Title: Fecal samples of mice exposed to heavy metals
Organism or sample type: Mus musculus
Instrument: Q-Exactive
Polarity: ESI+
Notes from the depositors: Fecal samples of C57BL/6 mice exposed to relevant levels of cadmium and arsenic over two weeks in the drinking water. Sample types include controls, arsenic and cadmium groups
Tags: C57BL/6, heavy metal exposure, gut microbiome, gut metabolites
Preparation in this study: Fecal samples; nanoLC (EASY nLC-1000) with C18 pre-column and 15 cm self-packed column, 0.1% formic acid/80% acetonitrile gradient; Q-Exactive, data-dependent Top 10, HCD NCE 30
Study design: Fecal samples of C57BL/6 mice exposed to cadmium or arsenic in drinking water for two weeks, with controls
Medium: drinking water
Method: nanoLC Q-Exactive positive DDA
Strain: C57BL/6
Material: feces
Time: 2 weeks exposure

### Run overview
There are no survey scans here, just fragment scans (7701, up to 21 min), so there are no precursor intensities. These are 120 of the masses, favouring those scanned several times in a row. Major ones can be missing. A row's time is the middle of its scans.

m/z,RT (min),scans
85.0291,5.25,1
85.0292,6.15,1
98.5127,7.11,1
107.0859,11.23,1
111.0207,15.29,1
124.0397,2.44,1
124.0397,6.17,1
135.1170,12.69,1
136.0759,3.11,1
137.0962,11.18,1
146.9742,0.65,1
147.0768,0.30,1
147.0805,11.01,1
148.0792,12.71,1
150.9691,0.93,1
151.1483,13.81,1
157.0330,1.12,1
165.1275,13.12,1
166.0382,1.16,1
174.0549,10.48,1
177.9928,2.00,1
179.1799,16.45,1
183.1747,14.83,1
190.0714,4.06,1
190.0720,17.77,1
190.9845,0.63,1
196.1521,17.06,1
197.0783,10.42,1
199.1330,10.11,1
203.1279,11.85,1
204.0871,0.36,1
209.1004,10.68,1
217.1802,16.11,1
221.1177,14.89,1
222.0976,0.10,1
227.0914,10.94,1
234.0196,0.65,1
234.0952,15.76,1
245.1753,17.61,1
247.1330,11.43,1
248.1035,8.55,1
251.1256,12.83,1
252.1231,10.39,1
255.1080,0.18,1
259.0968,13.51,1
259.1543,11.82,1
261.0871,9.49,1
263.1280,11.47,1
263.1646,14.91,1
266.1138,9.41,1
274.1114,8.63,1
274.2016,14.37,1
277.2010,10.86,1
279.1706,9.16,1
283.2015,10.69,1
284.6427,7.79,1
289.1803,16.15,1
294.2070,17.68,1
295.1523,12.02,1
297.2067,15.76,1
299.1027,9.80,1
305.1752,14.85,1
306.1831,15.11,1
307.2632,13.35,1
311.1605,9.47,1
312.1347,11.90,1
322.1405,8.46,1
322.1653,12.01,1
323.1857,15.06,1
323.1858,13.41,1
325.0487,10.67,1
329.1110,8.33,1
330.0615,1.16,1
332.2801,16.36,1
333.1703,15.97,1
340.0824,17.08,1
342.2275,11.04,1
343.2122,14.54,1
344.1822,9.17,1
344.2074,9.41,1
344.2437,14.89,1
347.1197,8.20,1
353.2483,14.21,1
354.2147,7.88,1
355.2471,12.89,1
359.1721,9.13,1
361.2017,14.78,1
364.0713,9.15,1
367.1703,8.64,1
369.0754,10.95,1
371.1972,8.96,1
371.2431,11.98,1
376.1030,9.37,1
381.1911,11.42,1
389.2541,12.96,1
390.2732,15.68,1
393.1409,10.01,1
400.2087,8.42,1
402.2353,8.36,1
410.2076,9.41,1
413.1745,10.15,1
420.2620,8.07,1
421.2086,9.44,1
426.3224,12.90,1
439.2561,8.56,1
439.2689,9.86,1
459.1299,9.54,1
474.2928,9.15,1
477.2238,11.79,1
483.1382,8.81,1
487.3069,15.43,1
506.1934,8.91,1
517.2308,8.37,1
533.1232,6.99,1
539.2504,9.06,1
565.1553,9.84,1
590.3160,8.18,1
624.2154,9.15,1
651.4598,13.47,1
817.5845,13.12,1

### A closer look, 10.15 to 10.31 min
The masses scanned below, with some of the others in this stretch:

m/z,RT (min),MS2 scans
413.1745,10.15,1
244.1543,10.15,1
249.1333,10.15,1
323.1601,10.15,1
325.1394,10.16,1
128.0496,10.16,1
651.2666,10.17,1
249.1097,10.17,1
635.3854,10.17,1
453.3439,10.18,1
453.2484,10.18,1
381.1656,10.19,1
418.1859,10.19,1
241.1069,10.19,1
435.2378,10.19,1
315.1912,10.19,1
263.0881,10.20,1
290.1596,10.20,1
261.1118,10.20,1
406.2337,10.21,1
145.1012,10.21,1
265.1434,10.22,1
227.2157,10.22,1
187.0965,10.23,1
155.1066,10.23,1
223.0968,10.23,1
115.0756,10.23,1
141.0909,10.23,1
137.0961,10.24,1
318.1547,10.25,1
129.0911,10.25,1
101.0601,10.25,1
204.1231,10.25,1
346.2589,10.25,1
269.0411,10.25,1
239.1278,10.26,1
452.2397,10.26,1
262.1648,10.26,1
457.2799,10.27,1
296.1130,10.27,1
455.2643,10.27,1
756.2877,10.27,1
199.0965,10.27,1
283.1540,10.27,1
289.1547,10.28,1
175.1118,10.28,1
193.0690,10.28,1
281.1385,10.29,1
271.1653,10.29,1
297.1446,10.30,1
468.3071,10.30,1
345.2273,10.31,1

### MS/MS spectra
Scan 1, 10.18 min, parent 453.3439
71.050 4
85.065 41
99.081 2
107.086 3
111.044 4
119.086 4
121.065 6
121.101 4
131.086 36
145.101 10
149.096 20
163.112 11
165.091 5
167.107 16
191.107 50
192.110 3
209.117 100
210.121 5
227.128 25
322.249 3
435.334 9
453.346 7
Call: Tentatively O=C1CCCCCNC(=O)CCCCCNC(=O)CCCCCNC(=O)CCCCCN1 or a related isomer (C24H44N4O4, [M+H]+). A better scan would help confirm this.
Annotated peaks:
85.065: C5H9O+
111.044: C6H7O2+
121.065: C8H9O+
131.086: C10H11+
145.101: C11H13+
149.096: C10H13O+
163.112: C11H15O+
165.091: C10H13O2+
167.107: C10H15O2+
191.107: C12H15O2+
209.117: C12H17O3+
435.334: C24H43N4O3+ (H2O lost)
453.346: C24H45N4O4+ (precursor)
Candidates for C24H44N4O4 [M+H]+, with the chance of each:
O=C1CCCCCNC(=O)CCCCCNC(=O)CCCCCNC(=O)CCCCCN1 36%
other 64%

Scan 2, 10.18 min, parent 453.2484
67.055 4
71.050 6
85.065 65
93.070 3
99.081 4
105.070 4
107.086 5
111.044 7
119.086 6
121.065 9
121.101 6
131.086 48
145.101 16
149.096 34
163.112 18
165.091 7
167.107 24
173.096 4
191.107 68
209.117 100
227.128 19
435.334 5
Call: Ion formula probably C24H37O8+.
Annotated peaks:
71.050: C4H7O+
85.065: C5H9O+
107.086: C8H11+
111.044: C6H7O2+
119.086: C9H11+
121.065: C8H9O+
121.101: C9H13+
131.086: C10H11+
145.101: C11H13+
149.096: C10H13O+
163.112: C11H15O+
165.091: C10H13O2+
167.107: C10H15O2+
191.107: C12H15O2+
209.117: C12H17O3+
227.128: C12H19O4+

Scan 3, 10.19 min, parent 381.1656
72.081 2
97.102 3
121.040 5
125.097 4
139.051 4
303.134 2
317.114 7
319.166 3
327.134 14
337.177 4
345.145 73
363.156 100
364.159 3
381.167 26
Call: Neutral losses: H2O to 363.156, 2 H2O to 345.145, 3 H2O to 327.134. Tentative formulas, best first: C18H25N2O7+ 0.79. If right, neutral C18H24N2O7, [M+H]+. Assuming C18H25N2O7+: fragment formulas: 363.156 C18H23N2O6+, 345.145 C18H21N2O5+, 327.134 C18H19N2O4+, 317.114 C16H17N2O5+, 139.051 C6H7N2O2+, 121.040 C6H5N2O+.

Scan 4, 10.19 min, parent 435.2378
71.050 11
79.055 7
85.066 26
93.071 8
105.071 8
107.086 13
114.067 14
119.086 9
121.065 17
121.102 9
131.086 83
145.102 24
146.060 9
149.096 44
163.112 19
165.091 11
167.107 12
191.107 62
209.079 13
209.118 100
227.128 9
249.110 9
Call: Ion formula probably C24H35O7+. Another ion of the same compound would help confirm this.
Annotated peaks:
71.050: C4H7O+
79.055: C6H7+
85.066: C5H9O+
93.071: C7H9+
105.071: C8H9+
107.086: C8H11+
119.086: C9H11+
121.065: C8H9O+
121.102: C9H13+
131.086: C10H11+
145.102: C11H13+
149.096: C10H13O+
163.112: C11H15O+
165.091: C10H13O2+
167.107: C10H15O2+
191.107: C12H15O2+
209.118: C12H17O3+
227.128: C12H19O4+

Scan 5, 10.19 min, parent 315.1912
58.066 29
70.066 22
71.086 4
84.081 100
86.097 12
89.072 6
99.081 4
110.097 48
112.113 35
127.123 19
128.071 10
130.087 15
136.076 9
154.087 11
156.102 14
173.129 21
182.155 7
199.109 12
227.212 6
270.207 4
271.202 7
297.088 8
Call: Ion formula probably C15H27N2O5+. This spectrum alone may not be enough to confirm it.
Annotated peaks:
58.066: C3H8N+
70.066: C4H8N+
71.086: C5H11+
84.081: C5H10N+
86.097: C5H12N+
89.072: C3H9N2O+
99.081: C6H11O+
110.097: C7H12N+
112.113: C7H14N+
127.123: C7H15N2+
128.071: C6H10NO2+
130.087: C6H12NO2+
136.076: C8H10NO+
154.087: C8H12NO2+
156.102: C8H14NO2+
173.129: C8H17N2O2+
182.155: C11H20NO+
199.109: C9H15N2O3+
227.212: C13H27N2O+ (C2O4 lost)
271.202: C14H27N2O3+ (CO2 lost)

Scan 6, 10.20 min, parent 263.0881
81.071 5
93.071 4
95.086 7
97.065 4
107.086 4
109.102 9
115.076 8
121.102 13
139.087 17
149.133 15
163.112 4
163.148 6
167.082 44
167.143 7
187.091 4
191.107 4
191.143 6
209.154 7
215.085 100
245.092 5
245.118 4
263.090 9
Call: Ion formula probably C12H16NaO5+. Another ion of the same compound would help confirm this. Some main peaks are unassigned, so the spectrum may be mixed.

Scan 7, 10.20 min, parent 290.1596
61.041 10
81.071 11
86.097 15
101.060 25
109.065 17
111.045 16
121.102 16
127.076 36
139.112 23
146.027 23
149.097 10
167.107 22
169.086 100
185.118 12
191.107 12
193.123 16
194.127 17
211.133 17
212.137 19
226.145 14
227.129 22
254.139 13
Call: Likely formula C13H20O6 ([M+NH4]+, ion C13H24NO6+). A better scan would help confirm this.
Annotated peaks:
81.071: C6H9+
101.060: C5H9O2+
109.065: C7H9O+
111.045: C6H7O2+
121.102: C9H13+
127.076: C7H11O2+
139.112: C9H15O+
149.097: C10H13O+
167.107: C10H15O2+
169.086: C9H13O3+
185.118: C10H17O3+
191.107: C12H15O2+
193.123: C12H17O2+
211.133: C12H19O3+ (CH5NO3 lost)
226.145: C12H20NO3+ (CH2O2 + H2O lost)
227.129: C12H19O4+ (CH5NO2 lost)
254.139: C13H20NO4+ (2 H2O lost)

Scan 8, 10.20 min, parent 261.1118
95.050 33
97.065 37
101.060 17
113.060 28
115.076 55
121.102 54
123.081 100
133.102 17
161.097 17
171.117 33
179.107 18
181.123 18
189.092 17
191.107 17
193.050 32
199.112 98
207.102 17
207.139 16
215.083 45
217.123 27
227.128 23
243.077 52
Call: Neutral losses: CO2 to 217.123, C5H8 to 193.050. Tentative formulas, best first: C15H17O4+ 0.80. Assuming C15H17O4+: assigned product ions: 217.123 C14H17O2+, 207.102 C12H15O3+, 199.112 C14H15O+, 193.050 C10H9O4+, 191.107 C12H15O2+, 189.092 C12H13O2+, 179.107 C11H15O2+, 171.117 C13H15+, 161.097 C11H13O+, 133.102 C10H13+, 123.081 C8H11O+, 121.102 C9H13+, 115.076 C6H11O2+, 113.060 C6H9O2+, 101.060 C5H9O2+, 97.065 C6H9O+, 95.050 C6H7O+.

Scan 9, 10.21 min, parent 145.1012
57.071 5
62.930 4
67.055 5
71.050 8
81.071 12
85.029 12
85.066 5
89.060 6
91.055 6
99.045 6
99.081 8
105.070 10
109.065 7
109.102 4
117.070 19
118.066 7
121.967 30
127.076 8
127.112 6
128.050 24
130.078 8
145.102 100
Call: The ion is C11H13+. Another ion of the same compound would help confirm this.

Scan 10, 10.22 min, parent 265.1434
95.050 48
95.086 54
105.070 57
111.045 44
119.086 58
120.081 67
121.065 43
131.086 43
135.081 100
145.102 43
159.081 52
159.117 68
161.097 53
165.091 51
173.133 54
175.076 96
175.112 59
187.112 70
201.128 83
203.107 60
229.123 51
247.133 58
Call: C15H22O5, [M+H-H2O]+: artemisinin or an isomer (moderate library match). CC1CCC2C(C)C(=O)OC3OC4(C)CCC1C32OO4.
Annotated peaks:
95.050: C6H7O+
95.086: C7H11+
105.070: C8H9+
119.086: C9H11+
121.065: C8H9O+
131.086: C10H11+
135.081: C9H11O+
145.102: C11H13+
159.081: C11H11O+
159.117: C12H15+
161.097: C11H13O+
173.133: C13H17+ (C2H4O4 lost)
187.112: C13H15O+ (C2H6O3 lost)
201.128: C14H17O+ (CH2O2 + H2O lost)
229.123: C15H17O2+ (2 H2O lost)
247.133: C15H19O3+ (H2O lost)

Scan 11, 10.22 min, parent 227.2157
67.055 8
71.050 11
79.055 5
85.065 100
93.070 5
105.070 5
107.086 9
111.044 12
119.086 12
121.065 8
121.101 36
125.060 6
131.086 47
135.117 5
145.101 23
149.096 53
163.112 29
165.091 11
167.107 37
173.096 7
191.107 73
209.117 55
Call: No annotation.

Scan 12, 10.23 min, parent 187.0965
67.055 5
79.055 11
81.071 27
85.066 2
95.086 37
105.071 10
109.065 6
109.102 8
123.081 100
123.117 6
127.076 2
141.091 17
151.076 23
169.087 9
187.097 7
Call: The ion is C9H15O4+.
Annotated peaks:
67.055: C5H7+
79.055: C6H7+
81.071: C6H9+
95.086: C7H11+ (C2H4O4 lost)
105.071: C8H9+
109.065: C7H9O+ (C2H6O3 lost)
109.102: C8H13+ (CH2O4 lost)
123.081: C8H11O+ (CH2O2 + H2O lost)
141.091: C8H13O2+ (CH2O2 lost)
151.076: C9H11O2+ (2 H2O lost)
169.087: C9H13O3+ (H2O lost)
187.097: C9H15O4+ (precursor)

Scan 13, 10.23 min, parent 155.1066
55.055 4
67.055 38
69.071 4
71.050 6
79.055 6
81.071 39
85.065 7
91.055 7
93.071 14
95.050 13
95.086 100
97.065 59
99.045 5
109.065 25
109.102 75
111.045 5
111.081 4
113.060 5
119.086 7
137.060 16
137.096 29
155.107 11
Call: Likely formula C9H14O2 ([M+H]+, ion C9H15O2+).
Annotated peaks:
55.055: C4H7+
67.055: C5H7+ (C4H8O2 lost)
69.071: C5H9+ (C4H6O2 lost)
71.050: C4H7O+ (C5H8O lost)
79.055: C6H7+ (C3H8O2 lost)
81.071: C6H9+ (C3H6O2 lost)
85.065: C5H9O+ (C4H6O lost)
91.055: C7H7+
93.071: C7H9+ (C2H6O2 lost)
95.050: C6H7O+ (C3H8O lost)
95.086: C7H11+ (C2H4O2 lost)
97.065: C6H9O+ (C3H6O lost)
99.045: C5H7O2+ (C4H8 lost)
109.065: C7H9O+ (C2H6O lost)
109.102: C8H13+ (CH2O2 lost)
111.045: C6H7O2+ (C3H8 lost)
111.081: C7H11O+ (C2H4O lost)
113.060: C6H9O2+ (C3H6 lost)
119.086: C9H11+ (2 H2O lost)
137.096: C9H13O+ (H2O lost)
155.107: C9H15O2+ (precursor)

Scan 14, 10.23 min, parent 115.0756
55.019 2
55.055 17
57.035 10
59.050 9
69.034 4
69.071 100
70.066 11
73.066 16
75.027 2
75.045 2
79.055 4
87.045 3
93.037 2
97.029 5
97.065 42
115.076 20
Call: Neutral losses: H2O to 97.065, C2H2O to 73.066, CH2O2 to 69.071, C2H4O2 to 55.055. Fragments with one fitting formula: 97.065 C6H9O+, 73.066 C4H9O+, 70.066 C4H8N+, 69.071 C5H9+, 59.050 C3H7O+, 57.035 C3H5O+, 55.055 C4H7+.

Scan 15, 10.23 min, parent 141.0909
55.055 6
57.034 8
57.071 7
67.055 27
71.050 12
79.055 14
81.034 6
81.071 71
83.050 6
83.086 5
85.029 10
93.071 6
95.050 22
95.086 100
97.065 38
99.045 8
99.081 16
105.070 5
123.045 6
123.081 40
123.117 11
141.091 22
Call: The ion is C8H13O2+.
Annotated peaks:
55.055: C4H7+ (C4H6O2 lost)
57.034: C3H5O+ (C5H8O lost)
57.071: C4H9+ (C4H4O2 lost)
67.055: C5H7+ (C3H6O2 lost)
71.050: C4H7O+ (C4H6O lost)
79.055: C6H7+ (C2H6O2 lost)
81.034: C5H5O+ (C3H8O lost)
81.071: C6H9+ (C2H4O2 lost)
83.050: C5H7O+ (C3H6O lost)
83.086: C6H11+ (C2H2O2 lost)
85.029: C4H5O2+ (C4H8 lost)
93.071: C7H9+ (CH4O2 lost)
95.050: C6H7O+ (C2H6O lost)
95.086: C7H11+ (CH2O2 lost)
97.065: C6H9O+ (C2H4O lost)
99.045: C5H7O2+ (C3H6 lost)
99.081: C6H11O+ (C2H2O lost)
105.070: C8H9+ (2 H2O lost)
123.081: C8H11O+ (H2O lost)
141.091: C8H13O2+ (precursor)

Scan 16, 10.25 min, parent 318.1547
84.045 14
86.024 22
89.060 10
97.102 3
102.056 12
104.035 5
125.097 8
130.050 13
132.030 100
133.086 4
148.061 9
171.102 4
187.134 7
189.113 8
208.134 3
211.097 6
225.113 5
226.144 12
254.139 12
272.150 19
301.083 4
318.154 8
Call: Likely formula C14H23NO7 ([M+H]+, ion C14H24NO7+). Class: Carboxylic acids and derivatives.
Annotated peaks:
84.045: C4H6NO+
86.024: C3H4NO2+
89.060: C4H9O2+
102.056: C4H8NO2+
104.035: C3H6NO3+
125.097: C8H13O+
130.050: C5H8NO3+
132.030: C4H6NO4+
148.061: C5H10NO4+
187.134: C10H19O3+
189.113: C9H17O4+
211.097: C11H15O4+
225.113: C12H17O4+ (C2H7NO3 lost)
226.144: C12H20NO3+ (C2H4O4 lost)
254.139: C13H20NO4+ (CH2O2 + H2O lost)
272.150: C13H22NO5+ (CH2O2 lost)
318.154: C14H24NO7+ (precursor)

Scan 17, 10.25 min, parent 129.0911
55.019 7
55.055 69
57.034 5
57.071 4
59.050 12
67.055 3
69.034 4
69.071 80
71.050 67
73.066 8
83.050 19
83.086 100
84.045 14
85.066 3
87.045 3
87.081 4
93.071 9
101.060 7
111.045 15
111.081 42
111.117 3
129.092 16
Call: Likely formula C7H12O2 ([M+H]+, ion C7H13O2+).
Annotated peaks:
55.019: C3H3O+ (C4H10O lost)
55.055: C4H7+ (C3H6O2 lost)
57.034: C3H5O+ (C4H8O lost)
57.071: C4H9+ (C3H4O2 lost)
59.050: C3H7O+ (C4H6O lost)
69.071: C5H9+ (C2H4O2 lost)
71.050: C4H7O+ (C3H6O lost)
73.066: C4H9O+ (C3H4O lost)
83.050: C5H7O+ (C2H6O lost)
83.086: C6H11+ (CH2O2 lost)
93.071: C7H9+ (2 H2O lost)
101.060: C5H9O2+ (C2H4 lost)
111.081: C7H11O+ (H2O lost)
129.092: C7H13O2+ (precursor)

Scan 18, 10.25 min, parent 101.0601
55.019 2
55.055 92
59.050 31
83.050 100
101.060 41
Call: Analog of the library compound (Cc1cc(O)c(C)o1); mass difference -12.0000, -C. (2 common, 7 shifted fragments) That gives C5H8O2 ([M+H]+). The formula is firmer than the structure.
Annotated peaks:
55.019: C3H3O+ (C2H6O lost)
55.055: C4H7+ (CH2O2 lost)
59.050: C3H7O+ (C2H2O lost)
83.050: C5H7O+ (H2O lost)
101.060: C5H9O2+ (precursor)

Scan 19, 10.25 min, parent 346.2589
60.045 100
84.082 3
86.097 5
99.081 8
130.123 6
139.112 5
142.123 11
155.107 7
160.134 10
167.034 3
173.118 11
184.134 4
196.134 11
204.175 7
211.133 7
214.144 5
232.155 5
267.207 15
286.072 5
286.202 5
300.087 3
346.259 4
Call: Tentative formulas, best first: C18H36NO5+ 0.87. If right, neutral C18H35NO5, [M+H]+. Assuming C18H36NO5+: peaks explained: 286.202 C15H28NO4+, 232.155 C11H22NO4+, 214.144 C11H20NO3+, 184.134 C10H18NO2+, 173.118 C9H17O3+, 160.134 C8H18NO2+, 155.107 C9H15O2+, 142.123 C8H16NO+, 139.112 C9H15O+, 130.123 C7H16NO+, 99.081 C6H11O+, 86.097 C5H12N+, 60.045 C2H6NO+.

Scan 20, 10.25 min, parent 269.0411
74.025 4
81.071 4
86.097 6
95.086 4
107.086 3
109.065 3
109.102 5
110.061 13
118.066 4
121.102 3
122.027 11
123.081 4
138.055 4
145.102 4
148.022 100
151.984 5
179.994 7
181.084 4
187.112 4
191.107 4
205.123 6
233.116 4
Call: Ion formula probably C11H13N2O2S2+. A better scan would help confirm this.
Annotated peaks:
81.071: C6H9+
109.102: C8H13+
110.061: C6H8NO+
118.066: C8H8N+
122.027: C3H8NO2S+
138.055: C7H8NO2+
148.022: C8H6NS+
151.984: C3H6NO2S2+
179.994: C8H6NS2+ (C3H7NO2 lost)

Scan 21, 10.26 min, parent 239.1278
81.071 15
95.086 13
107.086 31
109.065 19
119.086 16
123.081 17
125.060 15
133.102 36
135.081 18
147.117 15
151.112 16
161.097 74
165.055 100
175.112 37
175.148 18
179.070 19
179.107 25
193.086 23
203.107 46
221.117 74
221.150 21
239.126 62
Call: Neutral losses: 2 H2O to 203.107, C2H4O2 to 179.107, CH2O2 + H2O to 175.112, C5H8O4 to 107.086. Fragments with one fitting formula: 147.117 C11H15+, 133.102 C10H13+, 119.086 C9H11+, 109.065 C7H9O+, 107.086 C8H11+, 95.086 C7H11+, 81.071 C6H9+.

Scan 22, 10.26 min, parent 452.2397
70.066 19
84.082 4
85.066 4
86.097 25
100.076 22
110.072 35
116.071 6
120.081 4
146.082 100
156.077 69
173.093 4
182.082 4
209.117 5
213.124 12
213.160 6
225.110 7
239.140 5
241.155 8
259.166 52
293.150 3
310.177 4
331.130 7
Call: Likely formula C22H33N3O7 ([M+H]+, ion C22H34N3O7+).
Annotated peaks:
70.066: C4H8N+
86.097: C5H12N+
100.076: C5H10NO+
110.072: C5H8N3+
116.071: C5H10NO2+
146.082: C6H12NO3+
156.077: C6H10N3O2+
173.093: C7H13N2O3+
209.117: C12H17O3+
213.124: C10H17N2O3+
213.160: C11H21N2O2+
225.110: C7H17N2O6+
239.140: C12H19N2O3+
241.155: C12H21N2O3+
259.166: C12H23N2O4+

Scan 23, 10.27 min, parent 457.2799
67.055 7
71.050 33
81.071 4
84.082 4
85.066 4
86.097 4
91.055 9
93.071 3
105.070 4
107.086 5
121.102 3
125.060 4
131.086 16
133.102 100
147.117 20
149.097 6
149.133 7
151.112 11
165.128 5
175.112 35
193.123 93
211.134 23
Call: Ion formula probably C24H41O8+.
Annotated peaks:
67.055: C5H7+
71.050: C4H7O+
91.055: C7H7+
105.070: C8H9+
107.086: C8H11+
131.086: C10H11+
133.102: C10H13+
147.117: C11H15+
149.097: C10H13O+
149.133: C11H17+
151.112: C10H15O+
165.128: C11H17O+
175.112: C12H15O+
193.123: C12H17O2+
211.134: C12H19O3+

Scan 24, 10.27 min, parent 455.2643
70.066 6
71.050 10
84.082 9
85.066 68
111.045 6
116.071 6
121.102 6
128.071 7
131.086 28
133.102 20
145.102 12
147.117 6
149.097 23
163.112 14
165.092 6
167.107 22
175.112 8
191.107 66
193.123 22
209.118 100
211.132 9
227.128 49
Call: Ion formula probably C24H39O8+.
Annotated peaks:
71.050: C4H7O+
85.066: C5H9O+
111.045: C6H7O2+
121.102: C9H13+
131.086: C10H11+
133.102: C10H13+
145.102: C11H13+
147.117: C11H15+
149.097: C10H13O+
163.112: C11H15O+
165.092: C10H13O2+
167.107: C10H15O2+
175.112: C12H15O+
191.107: C12H15O2+
193.123: C12H17O2+
209.118: C12H17O3+
227.128: C12H19O4+

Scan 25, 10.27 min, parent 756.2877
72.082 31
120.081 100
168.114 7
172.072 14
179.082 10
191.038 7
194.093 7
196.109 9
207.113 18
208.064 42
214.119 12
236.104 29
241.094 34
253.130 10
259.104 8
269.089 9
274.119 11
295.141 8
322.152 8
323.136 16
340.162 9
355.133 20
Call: Fragments with one fitting formula: 172.072 C6H10N3O3+, 168.114 C8H14N3O+, 120.081 C8H10N+, 72.082 C4H10N+. Possible markers: 120.081 (phenylalanine immonium).

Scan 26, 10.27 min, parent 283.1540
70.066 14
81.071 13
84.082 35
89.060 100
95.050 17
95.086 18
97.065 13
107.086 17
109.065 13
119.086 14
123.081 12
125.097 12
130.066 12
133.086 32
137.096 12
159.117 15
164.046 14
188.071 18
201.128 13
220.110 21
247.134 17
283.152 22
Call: Neutral losses: 2 H2O to 247.134, C6H10O4 to 137.096. Fragments with one fitting formula: 159.117 C12H15+, 130.066 C9H8N+, 119.086 C9H11+, 109.065 C7H9O+, 107.086 C8H11+, 97.065 C6H9O+, 95.086 C7H11+, 95.050 C6H7O+, 89.060 C4H9O2+, 84.082 C5H10N+, 81.071 C6H9+, 70.066 C4H8N+. Possible markers: 89.060 (polyethylene glycol unit), 84.082 (lysine or pipecolate immonium).

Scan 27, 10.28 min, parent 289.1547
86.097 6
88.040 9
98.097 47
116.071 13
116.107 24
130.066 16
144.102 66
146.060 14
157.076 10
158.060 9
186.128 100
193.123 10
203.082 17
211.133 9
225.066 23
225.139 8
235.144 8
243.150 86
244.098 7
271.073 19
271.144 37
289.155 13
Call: Likely formula C16H20N2O3 ([M+H]+, ion C16H21N2O3+).
Annotated peaks:
86.097: C5H12N+
88.040: C3H6NO2+
98.097: C6H12N+
116.071: C5H10NO2+
116.107: C6H14NO+
130.066: C9H8N+
144.102: C7H14NO2+
146.060: C9H8NO+
157.076: C10H9N2+
158.060: C10H8NO+
186.128: C13H16N+
193.123: C12H17O2+ (C4H4N2O lost)
203.082: C11H11N2O2+ (C5H10O lost)
211.133: C12H19O3+ (C4H2N2 lost)
225.139: C15H17N2+ (CH2O2 + H2O lost)
243.150: C15H19N2O+ (CH2O2 lost)
244.098: C14H14NO3+ (C2H7N lost)
271.144: C16H19N2O2+ (H2O lost)
289.155: C16H21N2O3+ (precursor)
Candidates for C16H20N2O3 [M+H]+, with the chance of each:
CCC(C)C(NCC(=O)c1c[nH]c2ccccc12)C(=O)O (in silico) 15%
other 85%

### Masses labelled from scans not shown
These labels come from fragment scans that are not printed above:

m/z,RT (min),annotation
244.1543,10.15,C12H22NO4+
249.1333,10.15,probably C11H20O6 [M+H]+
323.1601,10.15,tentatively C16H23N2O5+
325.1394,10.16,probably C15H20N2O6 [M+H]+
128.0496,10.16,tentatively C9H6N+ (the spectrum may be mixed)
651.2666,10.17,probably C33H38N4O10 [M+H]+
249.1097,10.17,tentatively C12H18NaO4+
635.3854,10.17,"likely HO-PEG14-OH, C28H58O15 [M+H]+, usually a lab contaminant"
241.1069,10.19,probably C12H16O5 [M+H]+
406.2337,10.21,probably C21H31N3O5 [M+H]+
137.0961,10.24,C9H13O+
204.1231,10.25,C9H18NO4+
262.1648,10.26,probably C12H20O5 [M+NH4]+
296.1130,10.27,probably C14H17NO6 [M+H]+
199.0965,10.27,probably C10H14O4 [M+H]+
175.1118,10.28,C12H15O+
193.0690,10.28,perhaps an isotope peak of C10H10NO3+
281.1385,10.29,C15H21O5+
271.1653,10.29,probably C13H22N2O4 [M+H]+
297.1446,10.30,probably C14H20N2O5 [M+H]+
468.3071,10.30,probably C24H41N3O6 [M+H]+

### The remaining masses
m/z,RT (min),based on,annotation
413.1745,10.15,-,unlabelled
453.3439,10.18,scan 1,"tentatively O=C1CCCCCNC(=O)CCCCCNC(=O)CCCCCNC(=O)CCCCCN1 or an isomer, C24H44N4O4 [M+H]+, usually a lab contaminant"
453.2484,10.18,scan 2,tentatively C24H37O8+
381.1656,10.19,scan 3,unlabelled
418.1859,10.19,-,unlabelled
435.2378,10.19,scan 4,tentatively C24H35O7+
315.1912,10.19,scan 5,tentatively C15H27N2O5+
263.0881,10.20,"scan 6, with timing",probably [M+Na]+ of the molecule that gives 241.1069 (C12H16O5)
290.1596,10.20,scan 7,probably C13H20O6 [M+NH4]+
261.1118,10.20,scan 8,unlabelled
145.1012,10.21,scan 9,probably C11H13+
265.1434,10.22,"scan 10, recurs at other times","tentatively artemisinin or an isomer, C15H22O5 [M+H-H2O]+ (perhaps background, or a peak's tail)"
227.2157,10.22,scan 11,unlabelled
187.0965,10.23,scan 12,C9H15O4+
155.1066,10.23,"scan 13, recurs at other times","probably C9H14O2 [M+H]+ (perhaps background, or a peak's tail)"
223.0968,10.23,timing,probably [M+H-H2O]+ of the molecule that gives 241.1069 (C12H16O5)
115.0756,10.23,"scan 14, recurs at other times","unlabelled (perhaps background, or a peak's tail)"
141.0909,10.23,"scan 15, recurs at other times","C8H13O2+ (perhaps background, or a peak's tail)"
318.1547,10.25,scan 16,probably C14H23NO7 [M+H]+
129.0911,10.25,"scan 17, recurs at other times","probably C7H12O2 [M+H]+ (perhaps background, or a peak's tail)"
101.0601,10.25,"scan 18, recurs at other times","probably C5H8O2 [M+H]+ (perhaps background, or a peak's tail)"
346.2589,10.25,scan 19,unlabelled
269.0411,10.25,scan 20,tentatively C11H13N2O2S2+
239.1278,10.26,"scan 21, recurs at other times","unlabelled (perhaps background, or a peak's tail)"
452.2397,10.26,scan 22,probably C22H33N3O7 [M+H]+
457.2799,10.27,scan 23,tentatively C24H41O8+
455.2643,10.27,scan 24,tentatively C24H39O8+
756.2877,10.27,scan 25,unlabelled
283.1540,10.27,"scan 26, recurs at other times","unlabelled (perhaps background, or a peak's tail)"
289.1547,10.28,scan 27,probably C16H20N2O3 [M+H]+
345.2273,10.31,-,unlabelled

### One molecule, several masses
- At 10.19 min, 3 masses probably come from one molecule, C12H16O5: 241.1069 [M+H]+, 263.0881 [M+Na]+ and 223.0968 [M+H-H2O]+.